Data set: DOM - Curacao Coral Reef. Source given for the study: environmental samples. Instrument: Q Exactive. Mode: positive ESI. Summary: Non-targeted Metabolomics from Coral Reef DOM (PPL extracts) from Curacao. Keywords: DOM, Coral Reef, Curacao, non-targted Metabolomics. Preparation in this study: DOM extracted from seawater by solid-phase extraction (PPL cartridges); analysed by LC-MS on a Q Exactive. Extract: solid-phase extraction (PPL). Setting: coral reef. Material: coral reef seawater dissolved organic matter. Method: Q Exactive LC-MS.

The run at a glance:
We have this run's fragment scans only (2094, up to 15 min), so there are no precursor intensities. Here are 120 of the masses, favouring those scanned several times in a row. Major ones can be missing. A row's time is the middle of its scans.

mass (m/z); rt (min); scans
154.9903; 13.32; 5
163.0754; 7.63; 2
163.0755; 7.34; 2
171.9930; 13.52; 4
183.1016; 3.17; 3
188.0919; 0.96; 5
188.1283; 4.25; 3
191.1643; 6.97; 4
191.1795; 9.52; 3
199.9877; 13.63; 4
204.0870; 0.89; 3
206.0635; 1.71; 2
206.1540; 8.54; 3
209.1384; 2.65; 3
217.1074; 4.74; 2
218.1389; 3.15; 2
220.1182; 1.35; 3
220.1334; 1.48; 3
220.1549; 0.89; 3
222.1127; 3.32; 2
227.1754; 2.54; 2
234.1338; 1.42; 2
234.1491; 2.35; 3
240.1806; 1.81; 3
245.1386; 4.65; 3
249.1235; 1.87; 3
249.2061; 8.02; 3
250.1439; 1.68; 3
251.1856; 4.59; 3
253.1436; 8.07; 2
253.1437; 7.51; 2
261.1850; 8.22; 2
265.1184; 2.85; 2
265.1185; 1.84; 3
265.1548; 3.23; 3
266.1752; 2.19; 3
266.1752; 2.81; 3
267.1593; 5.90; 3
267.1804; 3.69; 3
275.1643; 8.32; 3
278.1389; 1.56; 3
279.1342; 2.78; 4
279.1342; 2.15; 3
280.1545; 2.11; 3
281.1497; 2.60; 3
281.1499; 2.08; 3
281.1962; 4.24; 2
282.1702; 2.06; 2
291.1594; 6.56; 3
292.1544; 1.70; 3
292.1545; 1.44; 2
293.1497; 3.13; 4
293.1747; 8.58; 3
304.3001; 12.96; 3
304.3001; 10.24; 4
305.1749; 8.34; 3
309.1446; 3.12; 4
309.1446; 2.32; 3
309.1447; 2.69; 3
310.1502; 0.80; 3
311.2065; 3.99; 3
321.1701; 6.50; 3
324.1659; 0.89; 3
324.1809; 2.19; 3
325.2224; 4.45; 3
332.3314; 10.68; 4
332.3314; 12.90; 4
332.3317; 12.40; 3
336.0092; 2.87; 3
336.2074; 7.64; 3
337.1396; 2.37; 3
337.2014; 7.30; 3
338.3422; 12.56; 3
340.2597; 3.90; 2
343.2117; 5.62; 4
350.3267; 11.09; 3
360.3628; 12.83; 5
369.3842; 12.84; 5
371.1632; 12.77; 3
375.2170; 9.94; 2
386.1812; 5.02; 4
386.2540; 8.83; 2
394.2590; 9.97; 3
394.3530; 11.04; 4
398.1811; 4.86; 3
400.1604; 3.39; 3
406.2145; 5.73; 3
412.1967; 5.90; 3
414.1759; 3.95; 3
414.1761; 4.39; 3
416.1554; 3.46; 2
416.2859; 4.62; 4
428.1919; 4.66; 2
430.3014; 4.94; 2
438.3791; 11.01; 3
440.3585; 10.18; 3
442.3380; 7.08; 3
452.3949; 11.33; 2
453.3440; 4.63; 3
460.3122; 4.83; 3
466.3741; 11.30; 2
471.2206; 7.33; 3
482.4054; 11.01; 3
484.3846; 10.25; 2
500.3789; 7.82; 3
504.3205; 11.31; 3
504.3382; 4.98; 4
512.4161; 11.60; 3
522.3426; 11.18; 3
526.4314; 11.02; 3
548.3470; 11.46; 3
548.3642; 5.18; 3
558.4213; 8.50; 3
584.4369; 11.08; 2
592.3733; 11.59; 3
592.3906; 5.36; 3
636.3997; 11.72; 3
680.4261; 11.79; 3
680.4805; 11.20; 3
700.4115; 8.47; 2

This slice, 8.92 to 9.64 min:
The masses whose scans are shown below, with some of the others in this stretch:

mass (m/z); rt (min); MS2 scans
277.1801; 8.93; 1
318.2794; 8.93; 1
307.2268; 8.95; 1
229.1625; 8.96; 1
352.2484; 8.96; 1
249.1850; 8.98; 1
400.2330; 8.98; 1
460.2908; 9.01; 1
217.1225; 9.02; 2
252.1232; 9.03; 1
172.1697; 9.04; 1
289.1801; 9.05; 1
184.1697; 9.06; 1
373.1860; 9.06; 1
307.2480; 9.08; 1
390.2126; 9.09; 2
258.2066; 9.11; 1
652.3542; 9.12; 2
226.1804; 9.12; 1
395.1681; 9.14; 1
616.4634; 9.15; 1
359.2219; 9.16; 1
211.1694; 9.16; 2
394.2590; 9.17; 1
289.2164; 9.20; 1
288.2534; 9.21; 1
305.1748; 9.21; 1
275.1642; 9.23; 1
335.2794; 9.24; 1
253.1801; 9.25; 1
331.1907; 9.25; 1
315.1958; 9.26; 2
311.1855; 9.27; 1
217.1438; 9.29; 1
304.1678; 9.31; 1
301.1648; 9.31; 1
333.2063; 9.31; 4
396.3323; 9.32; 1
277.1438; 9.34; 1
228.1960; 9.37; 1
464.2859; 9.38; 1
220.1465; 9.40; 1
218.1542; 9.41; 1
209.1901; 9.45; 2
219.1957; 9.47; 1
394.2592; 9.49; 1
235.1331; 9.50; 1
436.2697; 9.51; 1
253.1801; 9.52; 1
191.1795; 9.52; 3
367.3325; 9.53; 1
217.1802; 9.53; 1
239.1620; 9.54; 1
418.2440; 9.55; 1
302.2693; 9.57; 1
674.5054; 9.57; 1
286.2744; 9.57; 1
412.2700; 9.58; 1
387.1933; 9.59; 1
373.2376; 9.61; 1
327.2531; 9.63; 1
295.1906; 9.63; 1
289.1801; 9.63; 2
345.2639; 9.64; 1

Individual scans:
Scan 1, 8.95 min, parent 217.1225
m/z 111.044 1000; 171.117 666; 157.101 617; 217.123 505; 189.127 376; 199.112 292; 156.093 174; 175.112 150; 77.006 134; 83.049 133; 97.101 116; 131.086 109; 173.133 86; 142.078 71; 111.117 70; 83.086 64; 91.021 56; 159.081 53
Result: Ion formula C14H17O2+; adduct and structure open.
Peak formulas, by exact mass:
- 217.123 C14H17O2+ precursor
- 199.112 C14H15O+ loss of H2O
- 189.127 C13H17O+ loss of CO
- 175.112 C12H15O+ loss of C2H2O
- 173.133 C13H17+ loss of CO2
- 171.117 C13H15+ loss of CH2O2
- 159.081 C11H11O+ loss of C3H6O
- 157.101 C12H13+ loss of C2H4O2
- 156.093 C12H12+•
- 131.086 C10H11+ loss of C4H6O2
- 111.044 C6H7O2+
- 97.101 C7H13+
- 83.086 C6H11+
- 83.049 C5H7O+

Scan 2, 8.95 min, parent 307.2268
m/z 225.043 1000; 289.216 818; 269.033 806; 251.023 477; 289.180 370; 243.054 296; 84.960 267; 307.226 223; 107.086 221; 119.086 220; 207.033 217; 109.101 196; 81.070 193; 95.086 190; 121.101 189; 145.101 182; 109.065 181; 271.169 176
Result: Ion formula C19H31O3+; adduct and structure open.
Peak formulas, by exact mass:
- 307.226 C19H31O3+ precursor
- 289.216 C19H29O2+ loss of H2O
- 145.101 C11H13+
- 121.101 C9H13+
- 119.086 C9H11+
- 109.101 C8H13+
- 109.065 C7H9O+
- 107.086 C8H11+
- 95.086 C7H11+
- 81.070 C6H9+

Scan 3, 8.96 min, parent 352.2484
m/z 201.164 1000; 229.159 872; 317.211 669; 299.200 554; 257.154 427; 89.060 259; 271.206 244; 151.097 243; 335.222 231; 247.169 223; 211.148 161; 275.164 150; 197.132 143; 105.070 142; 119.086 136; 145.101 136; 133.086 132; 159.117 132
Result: Ion C20H34NO4+, likely [M+NH4]+ of C20H30O4; structure open.
Peak formulas, by exact mass:
- 335.222 C20H31O4+ loss of NH3
- 317.211 C20H29O3+ loss of H2O + NH3
- 299.200 C20H27O2+ loss of 2 H2O + NH3
- 275.164 C17H23O3+
- 271.206 C19H27O+
- 257.154 C17H21O2+
- 247.169 C16H23O2+
- 201.164 C15H21+
- 159.117 C12H15+
- 151.097 C6H15O4+
- 145.101 C11H13+
- 119.086 C9H11+
- 105.070 C8H9+

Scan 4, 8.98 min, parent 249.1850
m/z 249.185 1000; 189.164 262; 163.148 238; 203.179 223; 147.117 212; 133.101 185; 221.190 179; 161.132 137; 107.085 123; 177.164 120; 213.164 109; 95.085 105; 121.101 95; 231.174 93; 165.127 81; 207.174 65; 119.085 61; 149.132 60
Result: Ion formula C16H25O2+; adduct and structure open.
Peak formulas, by exact mass:
- 249.185 C16H25O2+ precursor
- 231.174 C16H23O+ loss of H2O
- 221.190 C15H25O+ loss of CO
- 213.164 C16H21+ loss of 2 H2O
- 207.174 C14H23O+ loss of C2H2O
- 203.179 C15H23+ loss of CH2O2
- 189.164 C14H21+ loss of C2H4O2
- 177.164 C13H21+ loss of C3H4O2
- 165.127 C11H17O+ loss of C5H8O
- 163.148 C12H19+ loss of C4H6O2
- 161.132 C12H17+ loss of C4H8O2
- 149.132 C11H17+
- 147.117 C11H15+
- 133.101 C10H13+
- 121.101 C9H13+
- 119.085 C9H11+
- 107.085 C8H11+
- 95.085 C7H11+

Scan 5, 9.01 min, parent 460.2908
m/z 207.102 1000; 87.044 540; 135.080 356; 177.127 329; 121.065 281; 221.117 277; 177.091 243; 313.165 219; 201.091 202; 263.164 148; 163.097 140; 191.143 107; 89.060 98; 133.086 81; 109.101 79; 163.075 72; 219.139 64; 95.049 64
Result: Ion C23H42NO8+, likely [M+NH4]+ of C23H38O8; structure open.
Peak formulas, by exact mass:
- 313.165 C16H25O6+
- 221.117 C13H17O3+
- 219.139 C14H19O2+
- 207.102 C12H15O3+
- 201.091 C13H13O2+
- 191.143 C13H19O+
- 177.127 C12H17O+
- 177.091 C11H13O2+
- 163.097 C7H15O4+
- 163.075 C10H11O2+
- 135.080 C9H11O+
- 133.086 C6H13O3+
- 121.065 C8H9O+
- 109.101 C8H13+
- 95.049 C6H7O+
- 89.060 C4H9O2+
- 87.044 C4H7O2+

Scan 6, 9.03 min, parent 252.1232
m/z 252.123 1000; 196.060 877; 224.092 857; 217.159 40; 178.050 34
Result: Ion formula C13H18NO4+; adduct and structure open.
Peak formulas, by exact mass:
- 252.123 C13H18NO4+ precursor
- 224.092 C11H14NO4+ loss of C2H4
- 196.060 C9H10NO4+ loss of C4H8

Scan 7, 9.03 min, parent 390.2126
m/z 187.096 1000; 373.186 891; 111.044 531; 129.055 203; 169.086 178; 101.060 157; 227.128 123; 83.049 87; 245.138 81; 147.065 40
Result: Ion formula C18H32NO8+; adduct and structure open. Likely class: Carboxylic acids and derivatives.
Peak formulas, by exact mass:
- 373.186 C18H29O8+ loss of NH3
- 245.138 C12H21O5+
- 227.128 C12H19O4+
- 187.096 C9H15O4+
- 169.086 C9H13O3+
- 147.065 C6H11O4+
- 129.055 C6H9O3+
- 111.044 C6H7O2+
- 101.060 C5H9O2+
- 83.049 C5H7O+

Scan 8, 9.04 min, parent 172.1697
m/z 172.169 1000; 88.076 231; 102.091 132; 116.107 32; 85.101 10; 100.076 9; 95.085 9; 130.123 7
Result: Ion C10H22NO+, likely [M+H]+ of C10H21NO; structure open.
Peak formulas, by exact mass:
- 172.169 C10H22NO+ precursor
- 116.107 C6H14NO+ loss of C4H8
- 102.091 C5H12NO+ loss of C5H10
- 100.076 C5H10NO+ loss of C5H12
- 88.076 C4H10NO+ loss of C6H12
- 85.101 C6H13+ loss of C4H9NO
Chance of each structure for C10H21NO [M+H]+:
- 20% Decanamide, CCCCCCCCCC(N)=O
- 80% none of these

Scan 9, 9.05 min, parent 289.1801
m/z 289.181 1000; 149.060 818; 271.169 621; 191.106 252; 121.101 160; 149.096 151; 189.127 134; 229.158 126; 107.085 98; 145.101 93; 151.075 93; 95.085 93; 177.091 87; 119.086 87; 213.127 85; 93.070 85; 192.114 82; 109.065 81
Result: Ion formula C18H25O3+; adduct and structure open.
Peak formulas, by exact mass:
- 289.181 C18H25O3+ precursor
- 271.169 C18H23O2+ loss of H2O
- 229.158 C16H21O+ loss of C2H4O2
- 213.127 C15H17O+ loss of C3H8O2
- 192.114 C12H16O2+•
- 191.106 C12H15O2+ loss of C6H10O
- 189.127 C13H17O+
- 177.091 C11H13O2+
- 151.075 C9H11O2+
- 149.096 C10H13O+
- 149.060 C9H9O2+
- 145.101 C11H13+
- 121.101 C9H13+
- 119.086 C9H11+
- 109.065 C7H9O+
- 107.085 C8H11+
- 95.085 C7H11+
- 93.070 C7H9+

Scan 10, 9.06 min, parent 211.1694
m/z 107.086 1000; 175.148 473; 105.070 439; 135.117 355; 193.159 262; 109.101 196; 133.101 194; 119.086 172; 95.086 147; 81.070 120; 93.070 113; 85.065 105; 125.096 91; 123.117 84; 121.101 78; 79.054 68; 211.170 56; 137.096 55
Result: Ion C13H23O2+, likely [M+H]+ of C13H22O2; structure open.
Peak formulas, by exact mass:
- 211.170 C13H23O2+ precursor
- 193.159 C13H21O+ loss of H2O
- 175.148 C13H19+ loss of 2 H2O
- 137.096 C9H13O+ loss of C4H10O
- 135.117 C10H15+ loss of C3H8O2
- 133.101 C10H13+
- 125.096 C8H13O+ loss of C5H10O
- 123.117 C9H15+ loss of C4H8O2
- 121.101 C9H13+ loss of C4H10O2
- 109.101 C8H13+
- 107.086 C8H11+
- 105.070 C8H9+
- 95.086 C7H11+
- 93.070 C7H9+
- 85.065 C5H9O+
- 81.070 C6H9+
- 79.054 C6H7+

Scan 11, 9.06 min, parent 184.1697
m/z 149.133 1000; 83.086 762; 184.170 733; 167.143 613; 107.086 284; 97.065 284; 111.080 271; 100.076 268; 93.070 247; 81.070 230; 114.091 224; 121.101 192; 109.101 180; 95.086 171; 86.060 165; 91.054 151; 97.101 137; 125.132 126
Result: Ion formula C11H22NO+; adduct and structure open.
Peak formulas, by exact mass:
- 184.170 C11H22NO+ precursor
- 167.143 C11H19O+ loss of NH3
- 149.133 C11H17+ loss of H2O + NH3
- 125.132 C9H17+ loss of C2H5NO
- 121.101 C9H13+
- 114.091 C6H12NO+ loss of C5H10
- 111.080 C7H11O+ loss of C4H11N
- 109.101 C8H13+ loss of C3H9NO
- 107.086 C8H11+
- 100.076 C5H10NO+ loss of C6H12
- 97.101 C7H13+ loss of C4H9NO
- 97.065 C6H9O+ loss of C5H13N
- 95.086 C7H11+ loss of C4H11NO
- 93.070 C7H9+
- 91.054 C7H7+
- 86.060 C4H8NO+ loss of C7H14
- 83.086 C6H11+
- 81.070 C6H9+
Chance of each structure for C11H23NO2 [M+H-H2O]+:
- 5% 3-hydroxyundecanamide, CCCCCCCCC(O)CC(N)=O
- 95% none of these

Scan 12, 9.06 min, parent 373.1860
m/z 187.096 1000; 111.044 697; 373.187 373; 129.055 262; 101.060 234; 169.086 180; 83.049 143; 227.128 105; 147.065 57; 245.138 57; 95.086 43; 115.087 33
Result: Ion formula C18H29O8+; adduct and structure open.
Peak formulas, by exact mass:
- 373.187 C18H29O8+ precursor
- 245.138 C12H21O5+
- 227.128 C12H19O4+
- 187.096 C9H15O4+
- 169.086 C9H13O3+
- 147.065 C6H11O4+
- 129.055 C6H9O3+
- 111.044 C6H7O2+
- 101.060 C5H9O2+
- 95.086 C7H11+
- 83.049 C5H7O+

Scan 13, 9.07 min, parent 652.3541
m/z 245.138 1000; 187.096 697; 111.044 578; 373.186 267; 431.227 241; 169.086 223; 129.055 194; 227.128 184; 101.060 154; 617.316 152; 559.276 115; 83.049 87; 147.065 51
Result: Ion C30H54NO14+, likely [M+NH4]+ of C30H50O14; structure open.
Peak formulas, by exact mass:
- 617.316 C30H49O13+ loss of H2O + NH3
- 559.276 C27H43O12+
- 431.227 C21H35O9+
- 373.186 C18H29O8+
- 245.138 C12H21O5+
- 227.128 C12H19O4+
- 187.096 C9H15O4+
- 169.086 C9H13O3+
- 147.065 C6H11O4+
- 129.055 C6H9O3+
- 111.044 C6H7O2+
- 101.060 C5H9O2+
- 83.049 C5H7O+

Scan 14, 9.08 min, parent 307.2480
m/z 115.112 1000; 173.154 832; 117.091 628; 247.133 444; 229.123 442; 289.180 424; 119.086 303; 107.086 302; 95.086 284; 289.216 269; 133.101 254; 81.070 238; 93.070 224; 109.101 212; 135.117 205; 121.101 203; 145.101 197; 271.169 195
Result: Ion C16H35O5+, likely [M+H]+ of C16H34O5; structure open.
Peak formulas, by exact mass:
- 173.154 C10H21O2+
- 145.101 C11H13+
- 135.117 C10H15+
- 133.101 C10H13+
- 121.101 C9H13+
- 119.086 C9H11+
- 117.091 C6H13O2+
- 115.112 C7H15O+
- 109.101 C8H13+
- 107.086 C8H11+
- 95.086 C7H11+
- 93.070 C7H9+
- 81.070 C6H9+
Chance of each structure for C16H34O5 [M+H]+:
- 9% CCCCOCC(C)OCC(C)OCC(C)OCC(C)O
- 4% 2-[2-[2-(2-butoxypropoxy)propoxy]propoxy]propan-1-ol, CCCCOC(C)COC(C)COC(C)COC(C)CO
- 87% none of these

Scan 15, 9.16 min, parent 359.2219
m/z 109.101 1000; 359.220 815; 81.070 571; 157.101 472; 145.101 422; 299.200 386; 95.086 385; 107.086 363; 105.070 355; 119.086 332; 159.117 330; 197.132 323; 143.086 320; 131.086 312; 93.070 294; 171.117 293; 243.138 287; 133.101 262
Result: Ion formula C22H31O4+; adduct and structure open.
Peak formulas, by exact mass:
- 359.220 C22H31O4+ precursor
- 299.200 C20H27O2+ loss of C2H4O2
- 243.138 C16H19O2+
- 197.132 C15H17+
- 171.117 C13H15+
- 159.117 C12H15+
- 157.101 C12H13+
- 145.101 C11H13+
- 143.086 C11H11+
- 133.101 C10H13+
- 131.086 C10H11+
- 119.086 C9H11+
- 109.101 C8H13+
- 107.086 C8H11+
- 105.070 C8H9+
- 95.086 C7H11+
- 93.070 C7H9+
- 81.070 C6H9+

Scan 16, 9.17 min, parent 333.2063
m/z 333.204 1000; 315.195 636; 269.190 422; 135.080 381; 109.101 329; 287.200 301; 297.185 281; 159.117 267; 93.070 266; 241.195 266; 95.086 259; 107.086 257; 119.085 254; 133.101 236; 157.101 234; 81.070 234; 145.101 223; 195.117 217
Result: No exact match. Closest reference: 12,15-dihydroxy-7-methyl-8-oxabicyclo[11.3.0]hexadeca-2,10-dien-9-one, CC1CCCC=CC2CC(O)CC2C(O)C=CC(=O)O1 ([M+H-H2O]+ 263.1642), shifted by +70.0419 (+C4H6O). (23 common, 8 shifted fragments) Ion formula C20H29O4+. Treat the relationship as a lead only.
Peak formulas, by exact mass:
- 333.204 C20H29O4+ precursor
- 315.195 C20H27O3+ loss of H2O
- 297.185 C20H25O2+ loss of 2 H2O
- 287.200 C19H27O2+ loss of CH2O2
- 269.190 C19H25O+ loss of CH2O2 + H2O
- 159.117 C12H15+
- 157.101 C12H13+
- 145.101 C11H13+
- 133.101 C10H13+
- 119.085 C9H11+
- 109.101 C8H13+
- 107.086 C8H11+
- 95.086 C7H11+
- 93.070 C7H9+
- 81.070 C6H9+

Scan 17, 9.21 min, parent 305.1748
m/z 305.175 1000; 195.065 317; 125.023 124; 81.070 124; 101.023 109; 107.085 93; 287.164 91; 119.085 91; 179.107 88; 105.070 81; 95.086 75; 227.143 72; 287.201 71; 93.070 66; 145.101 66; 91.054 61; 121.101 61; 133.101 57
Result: Ion formula C18H25O4+; adduct and structure open.
Peak formulas, by exact mass:
- 305.175 C18H25O4+ precursor
- 287.164 C18H23O3+ loss of H2O
- 227.143 C16H19O+ loss of C2H6O3
- 195.065 C10H11O4+
- 179.107 C11H15O2+
- 145.101 C11H13+
- 133.101 C10H13+
- 125.023 C6H5O3+
- 121.101 C9H13+
- 119.085 C9H11+
- 107.085 C8H11+
- 105.070 C8H9+
- 101.023 C4H5O3+
- 95.086 C7H11+
- 93.070 C7H9+
- 91.054 C7H7+
- 81.070 C6H9+

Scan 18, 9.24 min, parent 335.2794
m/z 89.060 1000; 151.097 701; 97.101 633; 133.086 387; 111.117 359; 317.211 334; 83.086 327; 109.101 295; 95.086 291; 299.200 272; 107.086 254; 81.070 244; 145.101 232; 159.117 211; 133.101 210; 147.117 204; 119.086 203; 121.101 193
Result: Ion C18H39O5+, likely [M+H]+ of C18H38O5; structure open.
Peak formulas, by exact mass:
- 159.117 C12H15+
- 151.097 C6H15O4+
- 147.117 C11H15+
- 145.101 C11H13+
- 133.101 C10H13+
- 121.101 C9H13+
- 119.086 C9H11+
- 111.117 C8H15+
- 109.101 C8H13+
- 107.086 C8H11+
- 97.101 C7H13+
- 95.086 C7H11+
- 83.086 C6H11+
- 81.070 C6H9+
Chance of each structure for C18H38O5 [M+H]+:
- 10% 12-[2-[2-(2-hydroxyethoxy)ethoxy]ethoxy]dodecan-1-ol, OCCCCCCCCCCCCOCCOCCOCCO
- 8% 1-[2-[2-(2-hydroxyethoxy)ethoxy]ethoxy]dodecan-2-ol, CCCCCCCCCCC(O)COCCOCCOCCO
- 82% none of these

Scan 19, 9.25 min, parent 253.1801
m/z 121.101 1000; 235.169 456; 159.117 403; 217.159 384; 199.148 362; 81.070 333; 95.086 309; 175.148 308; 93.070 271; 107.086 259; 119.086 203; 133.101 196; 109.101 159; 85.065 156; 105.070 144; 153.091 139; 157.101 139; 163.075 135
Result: Ion C15H25O3+, likely [M+H]+ of C15H24O3; structure open.
Peak formulas, by exact mass:
- 235.169 C15H23O2+ loss of H2O
- 217.159 C15H21O+ loss of 2 H2O
- 199.148 C15H19+ loss of 3 H2O
- 175.148 C13H19+ loss of C2H6O3
- 159.117 C12H15+
- 157.101 C12H13+
- 153.091 C9H13O2+
- 133.101 C10H13+
- 121.101 C9H13+
- 119.086 C9H11+
- 109.101 C8H13+
- 107.086 C8H11+
- 105.070 C8H9+
- 95.086 C7H11+
- 93.070 C7H9+
- 85.065 C5H9O+
- 81.070 C6H9+

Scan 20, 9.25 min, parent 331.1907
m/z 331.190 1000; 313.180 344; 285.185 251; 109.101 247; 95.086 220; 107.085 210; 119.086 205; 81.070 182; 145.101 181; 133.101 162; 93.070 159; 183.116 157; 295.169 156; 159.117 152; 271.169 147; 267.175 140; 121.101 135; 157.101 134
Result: Ion formula C20H27O4+; adduct and structure open.
Peak formulas, by exact mass:
- 331.190 C20H27O4+ precursor
- 313.180 C20H25O3+ loss of H2O
- 295.169 C20H23O2+ loss of 2 H2O
- 285.185 C19H25O2+ loss of CH2O2
- 271.169 C18H23O2+ loss of C2H4O2
- 267.175 C19H23O+ loss of CH2O2 + H2O
- 183.116 C14H15+
- 159.117 C12H15+
- 157.101 C12H13+
- 145.101 C11H13+
- 133.101 C10H13+
- 121.101 C9H13+
- 119.086 C9H11+
- 109.101 C8H13+
- 107.085 C8H11+
- 95.086 C7H11+
- 93.070 C7H9+
- 81.070 C6H9+

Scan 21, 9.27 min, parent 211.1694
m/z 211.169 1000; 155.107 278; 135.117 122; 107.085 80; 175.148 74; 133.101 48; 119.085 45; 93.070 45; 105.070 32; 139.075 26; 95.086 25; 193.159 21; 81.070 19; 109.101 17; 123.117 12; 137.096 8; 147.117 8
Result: Ion formula C13H23O2+; adduct and structure open.
Peak formulas, by exact mass:
- 211.169 C13H23O2+ precursor
- 193.159 C13H21O+ loss of H2O
- 175.148 C13H19+ loss of 2 H2O
- 155.107 C9H15O2+ loss of C4H8
- 139.075 C8H11O2+ loss of C5H12
- 135.117 C10H15+ loss of C3H8O2
- 133.101 C10H13+
- 123.117 C9H15+ loss of C4H8O2
- 109.101 C8H13+
- 107.085 C8H11+
- 105.070 C8H9+
- 95.086 C7H11+
- 93.070 C7H9+
- 81.070 C6H9+

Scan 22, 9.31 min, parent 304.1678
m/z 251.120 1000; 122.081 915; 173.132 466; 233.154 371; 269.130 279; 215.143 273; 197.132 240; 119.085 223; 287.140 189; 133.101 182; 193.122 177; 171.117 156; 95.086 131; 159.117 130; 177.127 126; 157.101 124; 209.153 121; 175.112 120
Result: Mass differences fit NH3 to 287.140, H2O + NH3 to 269.130. Tentative formulas, best first: C14H27NO4P+ 0.67. Assuming C14H27NO4P+: assigned ions: 287.140 C14H24O4P+, 269.130 C14H22O3P+, 177.127 C12H17O+, 175.112 C12H15O+, 173.132 C13H17+, 171.117 C13H15+, 159.117 C12H15+, 157.101 C12H13+, 133.101 C10H13+, 119.085 C9H11+, 95.086 C7H11+.

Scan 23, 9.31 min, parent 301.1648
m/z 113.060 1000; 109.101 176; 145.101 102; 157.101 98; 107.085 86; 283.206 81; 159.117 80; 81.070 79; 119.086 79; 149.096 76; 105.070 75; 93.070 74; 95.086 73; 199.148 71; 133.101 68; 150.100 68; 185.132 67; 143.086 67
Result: Best ion formula, uncertain: C15H25O6+.
Peak formulas, by exact mass:
- 185.132 C14H17+
- 159.117 C12H15+
- 157.101 C12H13+
- 149.096 C10H13O+
- 145.101 C11H13+
- 143.086 C11H11+
- 133.101 C10H13+
- 119.086 C9H11+
- 113.060 C6H9O2+
- 109.101 C8H13+
- 107.085 C8H11+
- 105.070 C8H9+
- 95.086 C7H11+
- 93.070 C7H9+
- 81.070 C6H9+

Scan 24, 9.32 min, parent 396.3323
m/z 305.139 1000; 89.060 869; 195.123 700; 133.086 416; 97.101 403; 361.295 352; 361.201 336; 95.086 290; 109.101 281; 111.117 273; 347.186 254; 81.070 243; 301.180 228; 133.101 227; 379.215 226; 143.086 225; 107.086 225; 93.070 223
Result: Best ion formula, uncertain: C20H46NO6+. The call may need more than this one scan.
Peak formulas, by exact mass:
- 361.295 C20H41O5+ loss of H2O + NH3
- 195.123 C8H19O5+
- 143.086 C11H11+
- 133.101 C10H13+
- 133.086 C6H13O3+
- 111.117 C8H15+
- 109.101 C8H13+
- 107.086 C8H11+
- 97.101 C7H13+
- 95.086 C7H11+
- 93.070 C7H9+
- 89.060 C4H9O2+
- 81.070 C6H9+
Chance of each structure for C20H42O6 [M+NH4]+:
- 10% 2-[2-[2-[2-(2-decoxyethoxy)ethoxy]ethoxy]ethoxy]ethanol, CCCCCCCCCCOCCOCCOCCOCCOCCO
- 90% none of these

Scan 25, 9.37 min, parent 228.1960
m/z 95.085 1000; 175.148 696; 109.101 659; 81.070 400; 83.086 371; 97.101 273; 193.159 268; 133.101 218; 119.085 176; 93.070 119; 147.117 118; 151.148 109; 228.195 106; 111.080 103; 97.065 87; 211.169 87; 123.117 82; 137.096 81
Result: Ion formula C13H26NO2+; adduct and structure open.
Peak formulas, by exact mass:
- 228.195 C13H26NO2+ precursor
- 211.169 C13H23O2+ loss of NH3
- 193.159 C13H21O+ loss of H2O + NH3
- 175.148 C13H19+ loss of 2 H2O + NH3
- 151.148 C11H19+ loss of C2H7NO2
- 147.117 C11H15+
- 133.101 C10H13+
- 123.117 C9H15+
- 119.085 C9H11+
- 111.080 C7H11O+
- 109.101 C8H13+
- 97.101 C7H13+
- 97.065 C6H9O+
- 95.085 C7H11+
- 93.070 C7H9+
- 83.086 C6H11+
- 81.070 C6H9+

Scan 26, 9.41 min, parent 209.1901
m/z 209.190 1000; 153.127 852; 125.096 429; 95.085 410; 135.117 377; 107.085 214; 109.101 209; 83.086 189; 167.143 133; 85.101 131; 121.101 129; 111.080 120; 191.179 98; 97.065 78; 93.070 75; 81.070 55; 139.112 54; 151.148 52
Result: Ion formula C14H25O+; adduct and structure open.
Peak formulas, by exact mass:
- 209.190 C14H25O+ precursor
- 191.179 C14H23+ loss of H2O
- 167.143 C11H19O+ loss of C3H6
- 153.127 C10H17O+ loss of C4H8
- 151.148 C11H19+ loss of C3H6O
- 139.112 C9H15O+ loss of C5H10
- 135.117 C10H15+ loss of C4H10O
- 125.096 C8H13O+ loss of C6H12
- 121.101 C9H13+ loss of C5H12O
- 111.080 C7H11O+ loss of C7H14
- 109.101 C8H13+
- 107.085 C8H11+
- 97.065 C6H9O+
- 95.085 C7H11+
- 93.070 C7H9+
- 85.101 C6H13+
- 83.086 C6H11+
- 81.070 C6H9+

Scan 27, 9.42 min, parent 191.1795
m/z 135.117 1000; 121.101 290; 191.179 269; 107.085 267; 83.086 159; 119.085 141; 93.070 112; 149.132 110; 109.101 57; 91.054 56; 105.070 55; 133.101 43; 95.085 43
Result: Ion formula C14H23+; adduct and structure open.
Peak formulas, by exact mass:
- 191.179 C14H23+ precursor
- 149.132 C11H17+ loss of C3H6
- 135.117 C10H15+ loss of C4H8
- 133.101 C10H13+ loss of C4H10
- 121.101 C9H13+ loss of C5H10
- 119.085 C9H11+ loss of C5H12
- 109.101 C8H13+ loss of C6H10
- 107.085 C8H11+ loss of C6H12
- 105.070 C8H9+ loss of C6H14
- 95.085 C7H11+ loss of C7H12
- 93.070 C7H9+ loss of C7H14
- 91.054 C7H7+
- 83.086 C6H11+

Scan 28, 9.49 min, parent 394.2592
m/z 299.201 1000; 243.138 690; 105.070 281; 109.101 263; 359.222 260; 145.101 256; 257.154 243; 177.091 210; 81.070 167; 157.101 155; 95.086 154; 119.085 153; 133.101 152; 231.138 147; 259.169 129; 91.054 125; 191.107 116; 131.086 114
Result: Ion C22H36NO5+, likely [M+NH4]+ of C22H32O5; structure open.
Peak formulas, by exact mass:
- 359.222 C22H31O4+ loss of H2O + NH3
- 299.201 C20H27O2+
- 259.169 C17H23O2+
- 231.138 C15H19O2+
- 191.107 C12H15O2+
- 177.091 C11H13O2+
- 157.101 C12H13+
- 145.101 C11H13+
- 133.101 C10H13+
- 131.086 C10H11+
- 119.085 C9H11+
- 109.101 C8H13+
- 105.070 C8H9+
- 95.086 C7H11+
- 91.054 C7H7+
- 81.070 C6H9+

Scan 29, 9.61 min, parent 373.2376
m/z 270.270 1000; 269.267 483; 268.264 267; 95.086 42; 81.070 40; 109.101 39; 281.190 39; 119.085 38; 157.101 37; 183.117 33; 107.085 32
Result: Best ion formula, uncertain: C23H33O4+. Some main peaks are unassigned, so the spectrum may be mixed.

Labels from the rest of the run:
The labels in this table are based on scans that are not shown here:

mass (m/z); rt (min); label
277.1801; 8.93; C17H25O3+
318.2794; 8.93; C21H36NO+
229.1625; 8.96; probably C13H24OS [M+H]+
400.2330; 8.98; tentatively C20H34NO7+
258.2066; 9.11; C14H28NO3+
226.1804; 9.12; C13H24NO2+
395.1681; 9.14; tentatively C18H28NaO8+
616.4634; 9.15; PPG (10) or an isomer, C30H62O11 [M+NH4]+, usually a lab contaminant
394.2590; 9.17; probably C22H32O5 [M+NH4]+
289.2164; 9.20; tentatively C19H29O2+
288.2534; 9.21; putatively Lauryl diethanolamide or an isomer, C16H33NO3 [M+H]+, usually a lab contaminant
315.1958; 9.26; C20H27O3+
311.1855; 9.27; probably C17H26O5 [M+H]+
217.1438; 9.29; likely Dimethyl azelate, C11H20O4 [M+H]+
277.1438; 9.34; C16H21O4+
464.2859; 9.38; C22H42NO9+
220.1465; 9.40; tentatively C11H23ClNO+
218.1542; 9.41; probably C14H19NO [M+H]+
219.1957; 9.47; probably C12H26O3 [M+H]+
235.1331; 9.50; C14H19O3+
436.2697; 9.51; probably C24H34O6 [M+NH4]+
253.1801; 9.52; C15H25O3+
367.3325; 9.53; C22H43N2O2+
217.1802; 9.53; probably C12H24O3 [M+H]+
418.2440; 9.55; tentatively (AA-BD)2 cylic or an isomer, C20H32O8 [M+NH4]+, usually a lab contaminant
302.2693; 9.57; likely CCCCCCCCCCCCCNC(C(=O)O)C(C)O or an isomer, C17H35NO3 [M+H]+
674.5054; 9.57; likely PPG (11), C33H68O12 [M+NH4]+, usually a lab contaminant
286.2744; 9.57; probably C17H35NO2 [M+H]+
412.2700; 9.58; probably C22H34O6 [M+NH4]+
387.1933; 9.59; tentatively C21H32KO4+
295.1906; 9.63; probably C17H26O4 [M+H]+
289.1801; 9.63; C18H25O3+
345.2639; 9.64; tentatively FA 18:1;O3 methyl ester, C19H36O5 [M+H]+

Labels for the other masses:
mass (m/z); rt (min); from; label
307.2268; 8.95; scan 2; C19H31O3+
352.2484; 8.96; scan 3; probably C20H30O4 [M+NH4]+
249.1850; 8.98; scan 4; C16H25O2+
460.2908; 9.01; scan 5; probably C23H38O8 [M+NH4]+
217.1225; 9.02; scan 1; C14H17O2+
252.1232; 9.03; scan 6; C13H18NO4+
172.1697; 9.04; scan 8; probably C10H21NO [M+H]+
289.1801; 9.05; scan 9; C18H25O3+
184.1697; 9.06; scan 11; C11H22NO+
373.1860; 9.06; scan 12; C18H29O8+
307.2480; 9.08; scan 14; probably C16H34O5 [M+H]+
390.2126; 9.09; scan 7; C18H32NO8+
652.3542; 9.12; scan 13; probably C30H50O14 [M+NH4]+
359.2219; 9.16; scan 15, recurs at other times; C22H31O4+ (perhaps background, or a peak's tail)
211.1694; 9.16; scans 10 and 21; probably C13H22O2 [M+H]+
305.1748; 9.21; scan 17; C18H25O4+
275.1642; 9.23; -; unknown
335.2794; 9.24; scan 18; probably C18H38O5 [M+H]+
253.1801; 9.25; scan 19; probably C15H24O3 [M+H]+
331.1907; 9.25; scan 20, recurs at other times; C20H27O4+ (perhaps background, or a peak's tail)
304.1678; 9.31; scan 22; unknown
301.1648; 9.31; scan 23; tentatively C15H25O6+
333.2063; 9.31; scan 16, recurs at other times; C20H29O4+ (perhaps background, or a peak's tail)
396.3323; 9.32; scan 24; tentatively C20H46NO6+
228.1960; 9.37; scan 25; C13H26NO2+
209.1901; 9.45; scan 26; C14H25O+
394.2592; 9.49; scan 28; probably C22H32O5 [M+NH4]+
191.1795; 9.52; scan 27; C14H23+
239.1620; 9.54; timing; probably [M+Na]+ of the molecule that gives 217.1802 (C12H24O3)
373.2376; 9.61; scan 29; tentatively C23H33O4+ (the spectrum may be mixed)
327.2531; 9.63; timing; probably [M+H-H2O]+ of the molecule that gives 345.2639 (tentatively FA 18:1;O3 methyl ester)

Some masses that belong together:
- At 9.53 min, 2 masses probably come from one molecule, C12H24O3: 217.1802 [M+H]+ and 239.1620 [M+Na]+.
- At 9.64 min, 2 masses probably come from one molecule, tentatively FA 18:1;O3 methyl ester (C19H36O5): 345.2639 [M+H]+ and 327.2531 [M+H-H2O]+.